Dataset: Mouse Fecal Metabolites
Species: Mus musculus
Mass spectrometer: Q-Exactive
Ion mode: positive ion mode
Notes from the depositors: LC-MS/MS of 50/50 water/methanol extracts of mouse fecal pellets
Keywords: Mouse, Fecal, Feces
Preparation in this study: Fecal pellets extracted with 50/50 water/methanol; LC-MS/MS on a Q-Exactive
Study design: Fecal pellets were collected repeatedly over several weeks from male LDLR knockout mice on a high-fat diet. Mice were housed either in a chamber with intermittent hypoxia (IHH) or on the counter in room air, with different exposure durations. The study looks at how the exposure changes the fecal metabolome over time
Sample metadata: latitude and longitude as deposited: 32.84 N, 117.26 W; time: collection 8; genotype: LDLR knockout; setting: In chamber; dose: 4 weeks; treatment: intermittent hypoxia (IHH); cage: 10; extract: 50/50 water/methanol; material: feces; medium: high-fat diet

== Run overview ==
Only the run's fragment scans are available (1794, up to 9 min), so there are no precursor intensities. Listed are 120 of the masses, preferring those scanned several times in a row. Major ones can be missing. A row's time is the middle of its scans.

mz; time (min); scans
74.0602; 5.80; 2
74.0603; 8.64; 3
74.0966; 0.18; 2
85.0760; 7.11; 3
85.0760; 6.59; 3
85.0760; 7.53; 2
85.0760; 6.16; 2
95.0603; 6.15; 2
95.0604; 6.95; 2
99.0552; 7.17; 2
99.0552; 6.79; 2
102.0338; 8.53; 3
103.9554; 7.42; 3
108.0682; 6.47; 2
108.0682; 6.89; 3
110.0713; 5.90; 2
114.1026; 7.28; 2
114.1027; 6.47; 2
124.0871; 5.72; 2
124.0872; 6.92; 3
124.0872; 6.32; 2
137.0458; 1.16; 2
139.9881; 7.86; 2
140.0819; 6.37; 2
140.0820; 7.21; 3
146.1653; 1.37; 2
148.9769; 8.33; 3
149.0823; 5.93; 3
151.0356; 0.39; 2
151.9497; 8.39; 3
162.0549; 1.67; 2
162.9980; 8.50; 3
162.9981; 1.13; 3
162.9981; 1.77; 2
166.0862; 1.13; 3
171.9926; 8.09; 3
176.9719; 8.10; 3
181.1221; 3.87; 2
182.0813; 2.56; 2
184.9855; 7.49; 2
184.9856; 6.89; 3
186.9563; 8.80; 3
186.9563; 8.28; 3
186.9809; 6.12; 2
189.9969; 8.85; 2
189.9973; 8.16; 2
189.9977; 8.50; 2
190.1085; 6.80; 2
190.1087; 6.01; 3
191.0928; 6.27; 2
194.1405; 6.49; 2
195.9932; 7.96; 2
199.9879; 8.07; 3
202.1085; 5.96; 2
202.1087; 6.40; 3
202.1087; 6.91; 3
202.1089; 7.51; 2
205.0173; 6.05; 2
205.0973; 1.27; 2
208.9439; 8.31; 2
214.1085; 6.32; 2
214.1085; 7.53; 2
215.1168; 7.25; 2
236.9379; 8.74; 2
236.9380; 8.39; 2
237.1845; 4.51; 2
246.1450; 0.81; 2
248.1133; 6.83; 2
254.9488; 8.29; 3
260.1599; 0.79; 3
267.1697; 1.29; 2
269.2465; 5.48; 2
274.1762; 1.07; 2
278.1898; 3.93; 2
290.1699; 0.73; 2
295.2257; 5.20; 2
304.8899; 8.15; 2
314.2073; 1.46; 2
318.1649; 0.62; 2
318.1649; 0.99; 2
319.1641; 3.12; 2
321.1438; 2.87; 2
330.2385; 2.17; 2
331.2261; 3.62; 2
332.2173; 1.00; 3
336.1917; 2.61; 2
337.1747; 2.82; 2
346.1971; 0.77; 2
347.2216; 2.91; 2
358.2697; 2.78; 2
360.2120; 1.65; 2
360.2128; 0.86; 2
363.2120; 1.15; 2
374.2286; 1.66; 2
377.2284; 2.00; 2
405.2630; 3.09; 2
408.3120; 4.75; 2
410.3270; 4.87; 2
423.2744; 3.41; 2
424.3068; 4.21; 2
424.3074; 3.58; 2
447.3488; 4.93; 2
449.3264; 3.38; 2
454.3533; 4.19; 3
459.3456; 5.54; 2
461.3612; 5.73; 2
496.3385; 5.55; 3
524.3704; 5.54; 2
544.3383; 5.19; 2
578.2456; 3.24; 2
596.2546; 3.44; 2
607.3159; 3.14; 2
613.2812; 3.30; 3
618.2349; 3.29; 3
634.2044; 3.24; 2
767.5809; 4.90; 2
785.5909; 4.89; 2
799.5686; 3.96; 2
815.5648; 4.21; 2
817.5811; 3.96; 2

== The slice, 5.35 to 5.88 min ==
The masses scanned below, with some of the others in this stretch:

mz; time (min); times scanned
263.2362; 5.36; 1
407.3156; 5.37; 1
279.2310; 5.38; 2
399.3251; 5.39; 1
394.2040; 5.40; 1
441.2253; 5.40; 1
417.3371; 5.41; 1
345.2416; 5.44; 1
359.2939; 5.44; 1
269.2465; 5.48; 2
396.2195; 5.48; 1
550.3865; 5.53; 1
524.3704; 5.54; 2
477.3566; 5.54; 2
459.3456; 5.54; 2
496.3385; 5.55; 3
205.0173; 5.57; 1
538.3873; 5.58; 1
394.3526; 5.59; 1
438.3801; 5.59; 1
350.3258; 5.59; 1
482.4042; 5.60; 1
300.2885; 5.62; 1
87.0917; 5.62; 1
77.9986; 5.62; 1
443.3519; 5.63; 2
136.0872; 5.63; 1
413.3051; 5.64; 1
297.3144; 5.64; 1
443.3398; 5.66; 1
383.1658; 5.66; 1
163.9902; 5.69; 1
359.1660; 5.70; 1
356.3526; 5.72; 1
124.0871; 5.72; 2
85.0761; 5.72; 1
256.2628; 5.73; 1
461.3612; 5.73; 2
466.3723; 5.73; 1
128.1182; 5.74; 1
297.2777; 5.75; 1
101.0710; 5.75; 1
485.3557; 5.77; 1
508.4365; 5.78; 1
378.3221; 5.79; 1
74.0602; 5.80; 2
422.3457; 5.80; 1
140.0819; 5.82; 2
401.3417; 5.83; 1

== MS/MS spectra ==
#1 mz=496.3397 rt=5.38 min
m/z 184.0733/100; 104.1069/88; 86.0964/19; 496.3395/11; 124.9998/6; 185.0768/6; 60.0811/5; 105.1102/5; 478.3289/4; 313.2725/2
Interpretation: [M+H]+ of LPC 16:0, C24H50NO7P (rule-based lipid annotation).
Peaks:
- 496.3395 precursor
- 478.3289 C24H49NO6P+ (H2O lost)
- 184.0733 C5H15NO4P+
- 124.9998 C2H6O4P+
- 104.1069 C5H14NO+
- 86.0964 C5H12N+
- 60.0811 C3H10N+

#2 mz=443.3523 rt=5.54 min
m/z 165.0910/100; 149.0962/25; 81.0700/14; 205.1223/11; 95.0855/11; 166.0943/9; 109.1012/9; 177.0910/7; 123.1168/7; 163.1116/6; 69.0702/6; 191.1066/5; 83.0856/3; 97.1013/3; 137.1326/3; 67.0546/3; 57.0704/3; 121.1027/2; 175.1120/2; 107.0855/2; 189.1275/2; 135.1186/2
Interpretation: Ion formula C29H47O3+; adduct and structure open. Likely class: Prenol lipids.
Peaks:
- 205.1223 C13H17O2+
- 191.1066 C12H15O2+
- 177.0910 C11H13O2+
- 165.0910 C10H13O2+
- 163.1116 C11H15O+
- 149.0962 C10H13O+
- 123.1168 C9H15+
- 109.1012 C8H13+
- 95.0855 C7H11+
- 81.0700 C6H9+
- 69.0702 C5H9+

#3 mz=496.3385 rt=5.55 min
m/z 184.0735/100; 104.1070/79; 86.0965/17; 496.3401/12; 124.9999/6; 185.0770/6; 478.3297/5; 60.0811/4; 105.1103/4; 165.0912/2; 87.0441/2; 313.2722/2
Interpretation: [M+H]+ of LPC 16:0, C24H50NO7P (rule-based lipid annotation). Branching and the place of the chain on the backbone are not determined.
Peaks:
- 496.3401 precursor
- 478.3297 C24H49NO6P+ (H2O lost)
- 184.0735 C5H15NO4P+
- 124.9999 C2H6O4P+
- 104.1070 C5H14NO+
- 86.0965 C5H12N+
- 60.0811 C3H10N+

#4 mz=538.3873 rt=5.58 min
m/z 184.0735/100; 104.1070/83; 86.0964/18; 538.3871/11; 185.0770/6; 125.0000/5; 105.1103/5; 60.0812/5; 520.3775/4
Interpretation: LPC 19:0, C27H56NO7P, [M+H]+; lysophosphatidylcholine by its class-specific fragments. Branching and the place of the chain on the backbone are not determined.
Peaks:
- 538.3871 precursor
- 520.3775 C27H55NO6P+ (H2O lost)
- 184.0735 C5H15NO4P+
- 125.0000 C2H6O4P+
- 104.1070 C5H14NO+
- 86.0964 C5H12N+
- 60.0812 C3H10N+

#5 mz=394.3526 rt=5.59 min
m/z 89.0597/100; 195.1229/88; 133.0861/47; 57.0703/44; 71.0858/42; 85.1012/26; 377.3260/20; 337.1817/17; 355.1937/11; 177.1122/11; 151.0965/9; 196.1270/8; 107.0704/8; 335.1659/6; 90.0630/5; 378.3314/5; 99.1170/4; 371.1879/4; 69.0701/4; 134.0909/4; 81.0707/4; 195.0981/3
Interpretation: C21H48NO5+; most likely C21H44O5 as [M+NH4]+. No structure assigned. Likely class: Organooxygen compounds.
Peaks:
- 377.3260 C21H45O5+ (NH3 lost)
- 195.1229 C8H19O5+
- 151.0965 C6H15O4+
- 107.0704 C4H11O3+
- 99.1170 C7H15+
- 85.1012 C6H13+
- 71.0858 C5H11+
- 57.0703 C4H9+

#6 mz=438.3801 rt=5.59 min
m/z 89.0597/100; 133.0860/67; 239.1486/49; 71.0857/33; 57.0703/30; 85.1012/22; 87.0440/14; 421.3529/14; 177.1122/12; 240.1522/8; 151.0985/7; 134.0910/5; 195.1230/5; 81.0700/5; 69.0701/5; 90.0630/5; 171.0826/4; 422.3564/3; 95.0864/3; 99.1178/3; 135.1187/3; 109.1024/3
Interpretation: C23H52NO6+; most likely C23H48O6 as [M+NH4]+. No structure assigned. Likely class: Organooxygen compounds.
Peaks:
- 421.3529 C23H49O6+ (NH3 lost)
- 239.1486 C10H23O6+
- 195.1230 C8H19O5+
- 87.0440 C4H7O2+
- 85.1012 C6H13+
- 81.0700 C6H9+
- 71.0857 C5H11+
- 69.0701 C5H9+
- 57.0703 C4H9+
Possible structures for C23H48O6 [M+NH4]+ (probability):
- 2-[2-[2-[2-(2-tridecoxyethoxy)ethoxy]ethoxy]ethoxy]ethanol, CCCCCCCCCCCCCOCCOCCOCCOCCOCCO (0.49)
- other (0.51)

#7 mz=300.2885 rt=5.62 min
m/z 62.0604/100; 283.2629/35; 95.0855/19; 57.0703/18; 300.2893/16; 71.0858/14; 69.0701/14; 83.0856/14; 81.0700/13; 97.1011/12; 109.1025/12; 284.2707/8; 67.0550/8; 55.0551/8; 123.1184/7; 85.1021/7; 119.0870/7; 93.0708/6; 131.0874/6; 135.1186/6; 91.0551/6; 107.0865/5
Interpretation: N-acylethanolamine; NAE 16:0; C18H37NO2; [M+H]+.
Peaks:
- 300.2893 precursor
- 283.2629 C18H35O2+ (NH3 lost)
- 109.1025 C8H13+
- 107.0865 C8H11+
- 97.1011 C7H13+
- 95.0855 C7H11+
- 93.0708 C7H9+
- 91.0551 C7H7+
- 85.1021 C6H13+
- 83.0856 C6H11+
- 81.0700 C6H9+
- 71.0858 C5H11+
- 69.0701 C5H9+
- 67.0550 C5H7+
- 62.0604 C2H8NO+
- 57.0703 C4H9+
- 55.0551 C4H7+

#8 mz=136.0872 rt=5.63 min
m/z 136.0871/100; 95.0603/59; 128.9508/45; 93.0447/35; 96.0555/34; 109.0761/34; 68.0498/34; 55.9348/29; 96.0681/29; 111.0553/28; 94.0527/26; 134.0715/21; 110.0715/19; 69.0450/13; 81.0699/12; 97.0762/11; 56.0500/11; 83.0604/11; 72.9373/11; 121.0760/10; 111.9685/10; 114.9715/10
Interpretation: Ion formula C7H10N3+; adduct and structure open.
Peaks:
- 136.0871 precursor
- 110.0715 C5H8N3+ (C2H2 lost)
- 109.0761 C6H9N2+ (HCN lost)
- 97.0762 C5H9N2+ (C2HN lost)
- 96.0555 C4H6N3+ (C3H4 lost)
- 95.0603 C5H7N2+ (C2H3N lost)
- 93.0447 C5H5N2+ (C2H5N lost)
- 83.0604 C4H7N2+ (C3H3N lost)
- 81.0699 C6H9+ (CHN3 lost)
- 69.0450 C3H5N2+ (C4H5N lost)
- 68.0498 C4H6N+ (C3H4N2 lost)
- 56.0500 C3H6N+ (C4H4N2 lost)

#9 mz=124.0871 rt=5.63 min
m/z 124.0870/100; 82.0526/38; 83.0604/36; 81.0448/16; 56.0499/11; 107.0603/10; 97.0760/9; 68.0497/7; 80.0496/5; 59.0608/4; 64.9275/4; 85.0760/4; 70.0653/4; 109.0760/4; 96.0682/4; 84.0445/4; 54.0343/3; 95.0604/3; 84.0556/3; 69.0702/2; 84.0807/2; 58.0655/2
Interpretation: Ion formula C6H10N3+; adduct and structure open.
Peaks:
- 124.0870 precursor
- 107.0603 C6H7N2+ (NH3 lost)
- 97.0760 C5H9N2+ (HCN lost)
- 95.0604 C5H7N2+ (CH3N lost)
- 85.0760 C4H9N2+ (C2HN lost)
- 84.0807 C5H10N+ (CN2 lost)
- 83.0604 C4H7N2+ (C2H3N lost)
- 81.0448 C4H5N2+ (C2H5N lost)
- 80.0496 C5H6N+ (CH4N2 lost)
- 70.0653 C4H8N+ (C2H2N2 lost)
- 69.0702 C5H9+ (CHN3 lost)
- 68.0497 C4H6N+ (C2H4N2 lost)
- 59.0608 C2H7N2+ (C4H3N lost)
- 58.0655 C3H8N+ (C3H2N2 lost)
- 56.0499 C3H6N+ (C3H4N2 lost)
- 54.0343 C3H4N+ (C3H6N2 lost)

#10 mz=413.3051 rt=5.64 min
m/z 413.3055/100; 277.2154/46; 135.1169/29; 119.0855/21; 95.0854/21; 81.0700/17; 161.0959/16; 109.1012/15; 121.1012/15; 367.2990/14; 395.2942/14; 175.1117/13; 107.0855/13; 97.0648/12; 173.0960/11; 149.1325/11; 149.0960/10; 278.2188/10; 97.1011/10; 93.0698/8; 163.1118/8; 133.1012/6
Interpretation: C27H41O3+; most likely C27H40O3 as [M+H]+. No structure assigned. Likely class: Steroids and steroid derivatives.
Peaks:
- 413.3055 precursor
- 395.2942 C27H39O2+ (H2O lost)
- 367.2990 C26H39O+ (CH2O2 lost)
- 277.2154 C18H29O2+
- 175.1117 C12H15O+
- 173.0960 C12H13O+
- 163.1118 C11H15O+
- 161.0959 C11H13O+
- 149.1325 C11H17+
- 149.0960 C10H13O+
- 135.1169 C10H15+
- 133.1012 C10H13+
- 121.1012 C9H13+
- 119.0855 C9H11+
- 109.1012 C8H13+
- 107.0855 C8H11+
- 97.1011 C7H13+
- 97.0648 C6H9O+
- 95.0854 C7H11+
- 93.0698 C7H9+
- 81.0700 C6H9+
Possible structures for C27H40O3 [M+H]+ (probability):
- CC(CCCC(C)C1CCC2C3C=CC4=CC(=O)CCC4(C)C3CCC12C)C(=O)O (in silico) (0.15)
- COC(=O)CCCCC(C)C1CCC2C3C=CC4=CC(=O)CCC4(C)C3CCC12C (0.04)
- other (0.81)

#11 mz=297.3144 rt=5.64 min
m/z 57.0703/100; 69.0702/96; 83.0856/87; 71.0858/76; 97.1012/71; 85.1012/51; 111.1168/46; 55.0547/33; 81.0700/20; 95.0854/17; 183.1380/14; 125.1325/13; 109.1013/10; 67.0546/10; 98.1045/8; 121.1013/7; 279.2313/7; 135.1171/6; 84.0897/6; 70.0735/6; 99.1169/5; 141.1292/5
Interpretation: Ion formula C20H41O+; adduct and structure open.
Peaks:
- 125.1325 C9H17+
- 111.1168 C8H15+
- 109.1013 C8H13+
- 99.1169 C7H15+
- 97.1012 C7H13+
- 95.0854 C7H11+
- 85.1012 C6H13+
- 83.0856 C6H11+
- 81.0700 C6H9+
- 71.0858 C5H11+
- 69.0702 C5H9+
- 67.0546 C5H7+
- 57.0703 C4H9+
- 55.0547 C4H7+

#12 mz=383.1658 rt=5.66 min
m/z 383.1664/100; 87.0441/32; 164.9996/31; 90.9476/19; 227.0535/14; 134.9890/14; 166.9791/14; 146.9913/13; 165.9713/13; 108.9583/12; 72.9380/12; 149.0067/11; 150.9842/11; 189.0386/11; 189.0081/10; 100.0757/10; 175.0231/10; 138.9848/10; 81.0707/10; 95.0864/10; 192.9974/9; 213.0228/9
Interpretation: Likely iron adduct ion: FeC14H35N2O4S+.

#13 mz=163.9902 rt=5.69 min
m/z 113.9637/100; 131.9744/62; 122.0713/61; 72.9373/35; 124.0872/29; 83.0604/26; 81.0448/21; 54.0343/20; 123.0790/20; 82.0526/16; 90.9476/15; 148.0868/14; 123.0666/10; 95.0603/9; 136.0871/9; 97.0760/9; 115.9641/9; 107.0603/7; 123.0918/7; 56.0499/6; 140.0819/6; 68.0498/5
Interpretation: Likely iron adduct ion: FeC5H6N3+. This scan alone may not settle the call.

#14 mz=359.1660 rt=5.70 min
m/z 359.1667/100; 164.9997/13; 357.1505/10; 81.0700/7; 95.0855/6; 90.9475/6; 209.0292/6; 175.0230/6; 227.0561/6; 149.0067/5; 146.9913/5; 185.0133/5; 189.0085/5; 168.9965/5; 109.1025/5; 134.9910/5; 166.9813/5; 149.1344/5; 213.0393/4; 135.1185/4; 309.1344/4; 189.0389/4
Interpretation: Likely iron adduct ion: FeC17H34NOCl+. This scan alone may not settle the call.

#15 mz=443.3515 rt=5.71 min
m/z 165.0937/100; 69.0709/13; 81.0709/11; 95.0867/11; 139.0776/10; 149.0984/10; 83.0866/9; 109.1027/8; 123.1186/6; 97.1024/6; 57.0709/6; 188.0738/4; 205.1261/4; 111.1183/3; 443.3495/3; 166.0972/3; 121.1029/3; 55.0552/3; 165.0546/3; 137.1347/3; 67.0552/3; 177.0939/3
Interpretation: Ion formula C29H47O3+; adduct and structure open. This scan alone may not settle the call. Much of the strong signal is not assigned to this ion.

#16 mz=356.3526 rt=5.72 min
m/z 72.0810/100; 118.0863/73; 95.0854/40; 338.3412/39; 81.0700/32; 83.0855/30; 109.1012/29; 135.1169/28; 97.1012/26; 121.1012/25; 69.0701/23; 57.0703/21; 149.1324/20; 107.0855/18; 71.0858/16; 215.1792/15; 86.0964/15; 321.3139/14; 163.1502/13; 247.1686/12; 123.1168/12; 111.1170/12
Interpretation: C22H46NO2+; most likely C22H45NO2 as [M+H]+. No structure assigned.
Peaks:
- 338.3412 C22H44NO+ (H2O lost)
- 321.3139 C22H41O+ (H2O + NH3 lost)
- 149.1324 C11H17+
- 135.1169 C10H15+
- 123.1168 C9H15+
- 121.1012 C9H13+
- 118.0863 C5H12NO2+
- 111.1170 C8H15+
- 109.1012 C8H13+
- 107.0855 C8H11+
- 97.1012 C7H13+
- 95.0854 C7H11+
- 86.0964 C5H12N+
- 83.0855 C6H11+
- 81.0700 C6H9+
- 72.0810 C4H10N+
- 71.0858 C5H11+
- 69.0701 C5H9+
- 57.0703 C4H9+

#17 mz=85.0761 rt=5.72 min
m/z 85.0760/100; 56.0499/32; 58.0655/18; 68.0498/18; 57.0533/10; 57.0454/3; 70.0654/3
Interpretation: Ion formula C4H9N2+; adduct and structure open.
Peaks:
- 85.0760 precursor
- 68.0498 C4H6N+ (NH3 lost)
- 58.0655 C3H8N+ (HCN lost)
- 57.0454 C2H5N2+ (C2H4 lost)
- 56.0499 C3H6N+ (CH3N lost)

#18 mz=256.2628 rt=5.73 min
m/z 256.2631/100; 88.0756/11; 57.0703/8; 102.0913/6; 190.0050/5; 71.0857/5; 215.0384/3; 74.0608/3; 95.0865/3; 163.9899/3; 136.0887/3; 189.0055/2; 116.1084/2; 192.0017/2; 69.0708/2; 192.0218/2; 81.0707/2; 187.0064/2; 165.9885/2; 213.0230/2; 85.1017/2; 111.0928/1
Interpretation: [M+H]+ of C16H33NO; probably Palmitamide, CCCCCCCCCCCCCCCC(N)=O or a near isomer.
Peaks:
- 256.2631 precursor
- 102.0913 C5H12NO+
- 95.0865 C7H11+
- 88.0756 C4H10NO+
- 85.1017 C6H13+
- 81.0707 C6H9+
- 74.0608 C3H8NO+
- 71.0857 C5H11+
- 69.0708 C5H9+
- 57.0703 C4H9+
Possible structures for C16H33NO [M+H]+ (probability):
- Palmitamide, CCCCCCCCCCCCCCCC(N)=O (0.48)
- other (0.52)

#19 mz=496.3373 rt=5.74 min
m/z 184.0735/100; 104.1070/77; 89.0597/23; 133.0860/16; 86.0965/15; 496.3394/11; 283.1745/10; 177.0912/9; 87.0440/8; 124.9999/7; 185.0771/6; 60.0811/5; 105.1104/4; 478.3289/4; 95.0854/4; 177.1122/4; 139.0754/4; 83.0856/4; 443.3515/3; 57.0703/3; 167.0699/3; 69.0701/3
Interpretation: [M+H]+ of LPC 16:0, C24H50NO7P (rule-based lipid annotation).
Peaks:
- 496.3394 precursor
- 478.3289 C24H49NO6P+ (H2O lost)
- 184.0735 C5H15NO4P+
- 177.0912 C11H13O2+
- 124.9999 C2H6O4P+
- 104.1070 C5H14NO+
- 95.0854 C7H11+
- 87.0440 C4H7O2+
- 86.0965 C5H12N+
- 60.0811 C3H10N+

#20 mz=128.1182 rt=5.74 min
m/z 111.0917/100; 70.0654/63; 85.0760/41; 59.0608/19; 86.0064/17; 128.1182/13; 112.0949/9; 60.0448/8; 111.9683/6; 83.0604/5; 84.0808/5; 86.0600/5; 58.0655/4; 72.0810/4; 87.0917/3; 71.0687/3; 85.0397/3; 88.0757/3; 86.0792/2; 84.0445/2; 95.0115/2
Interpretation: Ion formula C6H14N3+; adduct and structure open.
Peaks:
- 128.1182 precursor
- 111.0917 C6H11N2+ (NH3 lost)
- 85.0760 C4H9N2+ (C2H5N lost)
- 84.0808 C5H10N+ (CH4N2 lost)
- 83.0604 C4H7N2+ (C2H7N lost)
- 70.0654 C4H8N+ (C2H6N2 lost)
- 59.0608 C2H7N2+ (C4H7N lost)
- 58.0655 C3H8N+ (C3H6N2 lost)
Possible structures for C6H13N3 [M+H]+ (probability):
- 2-(2-methyl-4,5-dihydroimidazol-1-yl)ethanamine, CC1=NCCN1CCN (0.10)
- other (0.90)

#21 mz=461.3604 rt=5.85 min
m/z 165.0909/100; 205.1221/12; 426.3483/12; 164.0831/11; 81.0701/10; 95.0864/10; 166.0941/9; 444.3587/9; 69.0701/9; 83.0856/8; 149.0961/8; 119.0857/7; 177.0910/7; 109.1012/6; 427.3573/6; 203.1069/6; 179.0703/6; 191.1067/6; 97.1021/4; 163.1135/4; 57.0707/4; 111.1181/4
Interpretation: C29H49O4+; most likely C29H48O4 as [M+H]+. No structure assigned. Likely class: Prenol lipids.
Peaks:
- 205.1221 C13H17O2+
- 203.1069 C13H15O2+
- 191.1067 C12H15O2+
- 179.0703 C10H11O3+
- 177.0910 C11H13O2+
- 165.0909 C10H13O2+
- 149.0961 C10H13O+
- 119.0857 C9H11+
- 109.1012 C8H13+
- 97.1021 C7H13+
- 95.0864 C7H11+
- 83.0856 C6H11+
- 81.0701 C6H9+
- 69.0701 C5H9+
- 57.0707 C4H9+
Possible structures for C29H48O4 [M+H]+ (probability):
- 13'-carboxy-alpha-tocopherol, Cc1c(C)c2c(c(C)c1O)CCC(C)(CCCC(C)CCCC(C)CCCC(C)C(=O)O)O2 (0.43)
- other (0.57)

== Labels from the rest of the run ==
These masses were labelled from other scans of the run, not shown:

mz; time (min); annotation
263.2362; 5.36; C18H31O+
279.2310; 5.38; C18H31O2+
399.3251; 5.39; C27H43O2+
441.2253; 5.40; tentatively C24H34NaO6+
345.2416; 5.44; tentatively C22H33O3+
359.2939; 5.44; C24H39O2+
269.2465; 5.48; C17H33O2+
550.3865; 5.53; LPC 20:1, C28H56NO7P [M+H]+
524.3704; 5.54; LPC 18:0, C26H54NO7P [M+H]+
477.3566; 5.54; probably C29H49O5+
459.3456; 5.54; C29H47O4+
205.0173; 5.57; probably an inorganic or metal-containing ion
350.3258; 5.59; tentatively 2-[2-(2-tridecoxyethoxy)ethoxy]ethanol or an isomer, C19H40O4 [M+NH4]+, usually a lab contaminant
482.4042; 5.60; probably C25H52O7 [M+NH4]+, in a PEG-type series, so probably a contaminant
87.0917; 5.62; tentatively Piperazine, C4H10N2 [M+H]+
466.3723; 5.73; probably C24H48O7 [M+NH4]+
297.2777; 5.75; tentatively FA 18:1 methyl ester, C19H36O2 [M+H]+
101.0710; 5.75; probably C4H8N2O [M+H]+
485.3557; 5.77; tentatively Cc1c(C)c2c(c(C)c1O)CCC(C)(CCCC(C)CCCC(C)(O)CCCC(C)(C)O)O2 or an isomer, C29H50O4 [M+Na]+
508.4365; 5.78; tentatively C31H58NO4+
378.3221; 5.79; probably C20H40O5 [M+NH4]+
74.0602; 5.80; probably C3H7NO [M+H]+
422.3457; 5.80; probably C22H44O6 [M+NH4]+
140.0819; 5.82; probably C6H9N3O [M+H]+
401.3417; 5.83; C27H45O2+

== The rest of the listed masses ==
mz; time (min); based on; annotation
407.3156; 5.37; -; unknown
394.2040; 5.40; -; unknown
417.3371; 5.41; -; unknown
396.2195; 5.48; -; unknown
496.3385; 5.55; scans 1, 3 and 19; LPC 16:0, C24H50NO7P [M+H]+
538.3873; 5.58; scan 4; LPC 19:0, C27H56NO7P [M+H]+
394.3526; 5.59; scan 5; probably C21H44O5 [M+NH4]+, in a PEG-type series, so probably a contaminant
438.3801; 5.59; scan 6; probably C23H48O6 [M+NH4]+, in a PEG-type series, so probably a contaminant
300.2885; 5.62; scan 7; NAE 16:0, C18H37NO2 [M+H]+
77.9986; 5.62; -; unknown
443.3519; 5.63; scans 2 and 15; C29H47O3+
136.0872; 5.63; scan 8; C7H10N3+
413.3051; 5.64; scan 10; probably C27H40O3 [M+H]+
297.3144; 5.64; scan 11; C20H41O+
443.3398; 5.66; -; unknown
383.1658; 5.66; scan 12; probably an iron adduct ion
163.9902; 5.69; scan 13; probably an iron adduct ion
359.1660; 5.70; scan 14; probably an iron adduct ion
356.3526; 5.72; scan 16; probably C22H45NO2 [M+H]+
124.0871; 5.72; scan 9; C6H10N3+
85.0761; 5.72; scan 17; C4H9N2+
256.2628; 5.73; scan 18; likely Palmitamide or an isomer, C16H33NO [M+H]+, usually a lab contaminant
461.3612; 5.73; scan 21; probably C29H48O4 [M+H]+
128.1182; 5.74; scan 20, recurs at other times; C6H14N3+ (perhaps background, or a peak's tail)